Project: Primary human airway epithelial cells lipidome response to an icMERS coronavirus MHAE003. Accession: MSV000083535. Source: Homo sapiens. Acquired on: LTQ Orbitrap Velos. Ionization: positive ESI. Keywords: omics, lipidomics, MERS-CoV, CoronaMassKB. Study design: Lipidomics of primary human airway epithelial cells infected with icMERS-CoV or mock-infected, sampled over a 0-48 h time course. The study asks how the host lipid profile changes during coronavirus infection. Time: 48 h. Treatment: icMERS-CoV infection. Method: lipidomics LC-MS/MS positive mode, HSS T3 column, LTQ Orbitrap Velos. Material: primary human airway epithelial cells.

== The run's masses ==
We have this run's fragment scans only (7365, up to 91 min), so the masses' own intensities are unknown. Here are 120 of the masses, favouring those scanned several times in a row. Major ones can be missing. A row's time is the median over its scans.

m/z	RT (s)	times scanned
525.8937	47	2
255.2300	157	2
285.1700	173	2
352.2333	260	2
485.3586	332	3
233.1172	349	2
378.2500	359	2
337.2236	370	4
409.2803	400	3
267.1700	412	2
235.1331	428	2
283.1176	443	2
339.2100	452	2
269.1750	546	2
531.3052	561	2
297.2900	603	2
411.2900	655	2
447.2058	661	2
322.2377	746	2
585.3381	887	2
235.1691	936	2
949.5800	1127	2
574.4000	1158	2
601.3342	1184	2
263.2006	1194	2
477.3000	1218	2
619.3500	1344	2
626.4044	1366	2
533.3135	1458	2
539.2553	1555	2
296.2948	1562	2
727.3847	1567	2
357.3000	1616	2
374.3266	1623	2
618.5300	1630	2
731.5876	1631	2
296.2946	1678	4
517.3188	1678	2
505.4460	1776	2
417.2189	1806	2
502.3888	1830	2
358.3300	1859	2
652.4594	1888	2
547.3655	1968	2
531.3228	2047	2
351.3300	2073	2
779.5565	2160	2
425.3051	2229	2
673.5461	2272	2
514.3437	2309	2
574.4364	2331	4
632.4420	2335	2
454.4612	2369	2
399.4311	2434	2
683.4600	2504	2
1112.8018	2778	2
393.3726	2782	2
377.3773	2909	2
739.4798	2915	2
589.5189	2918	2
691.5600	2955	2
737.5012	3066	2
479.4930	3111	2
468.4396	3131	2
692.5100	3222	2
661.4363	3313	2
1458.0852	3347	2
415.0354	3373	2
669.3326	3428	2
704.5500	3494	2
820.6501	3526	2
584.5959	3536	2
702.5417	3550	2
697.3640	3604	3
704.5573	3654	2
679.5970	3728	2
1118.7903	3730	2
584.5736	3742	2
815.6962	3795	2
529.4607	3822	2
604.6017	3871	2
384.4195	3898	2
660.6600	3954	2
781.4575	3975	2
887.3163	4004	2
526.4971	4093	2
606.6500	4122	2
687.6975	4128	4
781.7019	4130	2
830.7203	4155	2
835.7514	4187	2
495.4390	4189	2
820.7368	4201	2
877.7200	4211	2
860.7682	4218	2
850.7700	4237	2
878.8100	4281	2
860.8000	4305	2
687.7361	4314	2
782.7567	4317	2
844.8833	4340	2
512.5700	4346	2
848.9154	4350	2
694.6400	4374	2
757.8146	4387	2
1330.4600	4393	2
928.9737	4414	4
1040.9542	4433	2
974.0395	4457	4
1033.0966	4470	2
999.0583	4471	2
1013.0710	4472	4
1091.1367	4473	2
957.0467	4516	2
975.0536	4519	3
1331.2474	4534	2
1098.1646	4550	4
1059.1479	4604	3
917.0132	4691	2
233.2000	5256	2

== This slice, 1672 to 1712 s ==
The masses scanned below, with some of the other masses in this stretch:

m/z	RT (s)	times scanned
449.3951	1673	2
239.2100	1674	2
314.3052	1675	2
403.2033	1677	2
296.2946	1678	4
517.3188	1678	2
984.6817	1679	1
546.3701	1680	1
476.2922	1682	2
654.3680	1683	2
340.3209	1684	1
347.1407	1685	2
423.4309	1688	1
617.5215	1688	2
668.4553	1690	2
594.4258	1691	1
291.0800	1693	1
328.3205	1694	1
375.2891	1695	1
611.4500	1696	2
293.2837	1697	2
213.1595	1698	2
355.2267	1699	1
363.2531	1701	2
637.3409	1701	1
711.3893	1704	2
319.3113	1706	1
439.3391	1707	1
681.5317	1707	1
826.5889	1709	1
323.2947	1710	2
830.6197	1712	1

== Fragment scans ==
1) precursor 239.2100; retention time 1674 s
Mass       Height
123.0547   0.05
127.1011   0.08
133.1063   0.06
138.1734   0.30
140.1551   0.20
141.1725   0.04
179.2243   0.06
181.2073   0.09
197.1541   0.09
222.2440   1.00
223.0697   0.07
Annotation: Composition C14H27N2O+; not identified further. A better scan would help confirm this. Some main peaks are unassigned, so the spectrum may be mixed.

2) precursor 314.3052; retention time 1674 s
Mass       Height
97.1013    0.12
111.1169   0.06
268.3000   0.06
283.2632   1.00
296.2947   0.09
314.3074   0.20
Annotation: Composition C19H40NO2+; not identified further.
Annotated peaks: 97.1013 C7H13+; 111.1169 C8H15+; 268.3000 C18H38N+ (CH2O2 lost); 283.2632 C18H35O2+ (CH5N lost); 296.2947 C19H38NO+ (H2O lost); 314.3074 precursor

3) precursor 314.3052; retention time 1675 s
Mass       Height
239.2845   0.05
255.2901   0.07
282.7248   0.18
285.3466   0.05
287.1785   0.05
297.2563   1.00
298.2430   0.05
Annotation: Ion formula probably C19H40NO2+. Some main peaks are unassigned, so the spectrum may be mixed.

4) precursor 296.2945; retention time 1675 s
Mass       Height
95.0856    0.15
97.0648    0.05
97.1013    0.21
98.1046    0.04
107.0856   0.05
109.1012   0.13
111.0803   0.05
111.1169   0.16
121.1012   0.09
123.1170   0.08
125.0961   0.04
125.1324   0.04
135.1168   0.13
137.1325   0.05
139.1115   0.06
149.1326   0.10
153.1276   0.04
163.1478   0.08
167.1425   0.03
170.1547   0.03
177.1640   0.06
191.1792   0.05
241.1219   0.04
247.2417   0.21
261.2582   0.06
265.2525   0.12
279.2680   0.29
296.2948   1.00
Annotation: A weak lead: FA 19:1 amide, C19H37NO, [M+H]+.
Annotated peaks: 95.0856 C7H11+; 97.0648 C6H9O+; 97.1013 C7H13+; 107.0856 C8H11+; 109.1012 C8H13+; 111.0803 C7H11O+; 111.1169 C8H15+; 121.1012 C9H13+; 123.1170 C9H15+; 125.0961 C8H13O+; 125.1324 C9H17+; 135.1168 C10H15+; 137.1325 C10H17+; 139.1115 C9H15O+; 149.1326 C11H17+; 153.1276 C10H17O+; 167.1425 C11H19O+; 170.1547 C10H20NO+; 247.2417 C18H31+; 261.2582 C19H33+ (H2O + NH3 lost); 265.2525 C18H33O+ (CH5N lost); 279.2680 C19H35O+ (NH3 lost); 296.2948 precursor

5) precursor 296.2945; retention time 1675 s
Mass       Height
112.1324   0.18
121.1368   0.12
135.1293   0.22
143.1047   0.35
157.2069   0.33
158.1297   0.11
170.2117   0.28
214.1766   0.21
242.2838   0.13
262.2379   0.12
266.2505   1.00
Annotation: Ion formula probably C19H38NO+. Some main peaks are unassigned, so the spectrum may be mixed.

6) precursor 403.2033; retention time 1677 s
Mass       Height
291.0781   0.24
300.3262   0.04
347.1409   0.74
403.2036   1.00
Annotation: Ion formula probably C23H32O4P+.
Annotated peaks: 291.0781 C15H16O4P+; 347.1409 C19H24O4P+ (C4H8 lost); 403.2036 precursor
Ranked candidates for C23H31O4P [M+H]+: Cc1cc2c(c(C(C)(C)C)c1)OP(=O)(O)Oc1c(cc(C)cc1C(C)(C)C)C2 20%; none of these 80%

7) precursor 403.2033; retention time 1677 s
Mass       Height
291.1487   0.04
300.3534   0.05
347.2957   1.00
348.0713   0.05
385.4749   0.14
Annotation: Ion formula probably C23H32O4P+. A better scan would help confirm this. Some main peaks are unassigned, so the spectrum may be mixed.

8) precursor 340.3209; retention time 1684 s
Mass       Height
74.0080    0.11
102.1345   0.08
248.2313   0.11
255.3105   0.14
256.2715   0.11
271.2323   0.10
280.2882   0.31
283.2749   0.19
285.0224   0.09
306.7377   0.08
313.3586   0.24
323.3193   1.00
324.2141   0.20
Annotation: Ion formula probably C21H42NO2+. Some main peaks are unassigned, so the spectrum may be mixed.

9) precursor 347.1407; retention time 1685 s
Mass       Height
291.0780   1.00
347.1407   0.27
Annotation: Ion formula probably C19H24O4P+. Possibly formed in the source.
Annotated peaks: 291.0780 C15H16O4P+ (C4H8 lost); 347.1407 precursor

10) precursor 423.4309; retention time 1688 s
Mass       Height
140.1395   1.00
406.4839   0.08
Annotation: Ion formula probably C27H55N2O+. Some main peaks are unassigned, so the spectrum may be mixed.

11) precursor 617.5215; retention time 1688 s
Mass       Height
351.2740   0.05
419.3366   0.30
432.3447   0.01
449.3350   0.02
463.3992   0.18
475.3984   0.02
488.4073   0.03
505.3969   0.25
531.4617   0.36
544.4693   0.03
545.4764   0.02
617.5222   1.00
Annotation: Reads as inorganic or metal-containing ion. A better scan would help confirm this.

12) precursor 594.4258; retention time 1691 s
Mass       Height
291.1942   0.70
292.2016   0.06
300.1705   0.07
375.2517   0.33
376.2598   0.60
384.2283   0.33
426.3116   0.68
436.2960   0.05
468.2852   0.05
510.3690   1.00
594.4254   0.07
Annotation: Candidate ion formulas, none certain: C34H61NO5P+, score 0.44. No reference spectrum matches.

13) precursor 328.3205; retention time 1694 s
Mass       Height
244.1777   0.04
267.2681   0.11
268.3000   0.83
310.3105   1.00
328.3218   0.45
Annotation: Likely formula C20H41NO2 ([M+H]+, ion C20H42NO2+).
Annotated peaks: 267.2681 C18H35O+ (C2H7NO lost); 268.3000 C18H38N+ (C2H4O2 lost); 310.3105 C20H40NO+ (H2O lost); 328.3218 precursor
Ranked candidates for C20H41NO2 [M+H]+: N-[(2S,3R)-3-hydroxyoctadecan-2-yl]acetamide, CCCCCCCCCCCCCCCC(O)C(C)NC(C)=O 10%; N-(18-hydroxyoctadecyl)acetamide, CC(=O)NCCCCCCCCCCCCCCCCCCO 7%; NAE 18:0, CCCCCCCCCCCCCCCCCC(=O)NCCO 4%; none of these 79%

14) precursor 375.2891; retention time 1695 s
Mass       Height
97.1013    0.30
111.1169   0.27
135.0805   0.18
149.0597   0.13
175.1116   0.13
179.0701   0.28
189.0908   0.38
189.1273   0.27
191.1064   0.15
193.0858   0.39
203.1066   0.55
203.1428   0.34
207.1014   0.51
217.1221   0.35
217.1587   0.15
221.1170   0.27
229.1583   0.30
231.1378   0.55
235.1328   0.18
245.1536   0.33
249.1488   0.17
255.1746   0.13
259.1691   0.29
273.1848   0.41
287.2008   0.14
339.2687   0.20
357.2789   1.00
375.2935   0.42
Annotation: Composition C24H39O3+; not identified further.
Annotated peaks: 97.1013 C7H13+; 111.1169 C8H15+; 135.0805 C9H11O+; 149.0597 C9H9O2+; 175.1116 C12H15O+; 179.0701 C10H11O3+; 189.0908 C12H13O2+; 189.1273 C13H17O+; 191.1064 C12H15O2+; 193.0858 C11H13O3+; 203.1066 C13H15O2+; 203.1428 C14H19O+; 207.1014 C12H15O3+; 217.1221 C14H17O2+; 217.1587 C15H21O+; 221.1170 C13H17O3+; 229.1583 C16H21O+; 231.1378 C15H19O2+; 235.1328 C14H19O3+; 245.1536 C16H21O2+; 249.1488 C15H21O3+; 259.1691 C17H23O2+; 273.1848 C18H25O2+; 287.2008 C19H27O2+ (C5H12O lost); 339.2687 C24H35O+ (2 H2O lost); 357.2789 C24H37O2+ (H2O lost); 375.2935 precursor

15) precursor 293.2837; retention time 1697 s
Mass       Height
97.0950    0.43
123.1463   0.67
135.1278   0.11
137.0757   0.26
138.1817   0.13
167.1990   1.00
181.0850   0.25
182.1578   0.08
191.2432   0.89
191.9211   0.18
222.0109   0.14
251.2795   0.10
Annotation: Composition C20H37O+; not identified further. A better scan would help confirm this. Some main peaks are unassigned, so the spectrum may be mixed.

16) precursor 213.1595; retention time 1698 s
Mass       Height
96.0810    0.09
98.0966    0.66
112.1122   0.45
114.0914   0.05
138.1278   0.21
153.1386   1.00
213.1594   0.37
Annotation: Likely formula C11H20N2O2 ([M+H]+, ion C11H21N2O2+).
Annotated peaks: 96.0810 C6H10N+; 98.0966 C6H12N+; 112.1122 C7H14N+; 114.0914 C6H12NO+ (C5H9NO lost); 138.1278 C9H16N+ (C2H5NO2 lost); 153.1386 C9H17N2+ (C2H4O2 lost); 213.1594 precursor

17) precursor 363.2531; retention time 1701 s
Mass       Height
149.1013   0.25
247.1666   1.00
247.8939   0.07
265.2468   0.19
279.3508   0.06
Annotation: Ion formula probably C22H35O4+. Some main peaks are unassigned, so the spectrum may be mixed.

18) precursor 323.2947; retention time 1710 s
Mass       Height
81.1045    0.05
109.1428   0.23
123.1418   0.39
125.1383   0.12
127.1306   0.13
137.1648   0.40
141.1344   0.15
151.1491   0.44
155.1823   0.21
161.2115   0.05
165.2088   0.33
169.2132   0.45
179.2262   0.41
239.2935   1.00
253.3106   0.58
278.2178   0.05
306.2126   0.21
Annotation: Composition C21H39O2+; not identified further. A better scan would help confirm this. Some main peaks are unassigned, so the spectrum may be mixed.

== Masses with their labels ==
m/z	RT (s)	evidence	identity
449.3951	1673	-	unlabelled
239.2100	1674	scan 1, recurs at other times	probably C14H27N2O+ (the spectrum may be mixed) (perhaps background, or a peak's tail)
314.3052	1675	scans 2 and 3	C19H40NO2+
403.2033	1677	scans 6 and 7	tentatively C23H32O4P+
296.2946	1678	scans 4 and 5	tentatively FA 19:1 amide, C19H37NO [M+H]+, usually a lab contaminant
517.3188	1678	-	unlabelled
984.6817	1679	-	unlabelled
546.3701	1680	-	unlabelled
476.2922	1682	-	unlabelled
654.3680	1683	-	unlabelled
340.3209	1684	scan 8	tentatively C21H42NO2+ (the spectrum may be mixed)
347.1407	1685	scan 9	tentatively C19H24O4P+
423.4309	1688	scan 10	tentatively C27H55N2O+ (the spectrum may be mixed)
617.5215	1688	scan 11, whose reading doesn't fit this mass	unlabelled
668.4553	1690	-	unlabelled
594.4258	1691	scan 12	unlabelled
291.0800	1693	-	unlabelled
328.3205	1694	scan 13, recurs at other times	probably C20H41NO2 [M+H]+ (perhaps background, or a peak's tail)
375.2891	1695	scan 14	C24H39O3+
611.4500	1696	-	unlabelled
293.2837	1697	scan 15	probably C20H37O+ (the spectrum may be mixed)
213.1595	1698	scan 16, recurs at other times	probably C11H20N2O2 [M+H]+ (perhaps background, or a peak's tail)
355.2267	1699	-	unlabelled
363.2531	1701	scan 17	tentatively C22H35O4+ (the spectrum may be mixed)
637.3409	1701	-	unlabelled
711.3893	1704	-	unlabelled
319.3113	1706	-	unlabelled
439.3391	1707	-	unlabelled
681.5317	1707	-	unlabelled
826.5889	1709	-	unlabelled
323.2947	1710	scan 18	probably C21H39O2+ (the spectrum may be mixed)
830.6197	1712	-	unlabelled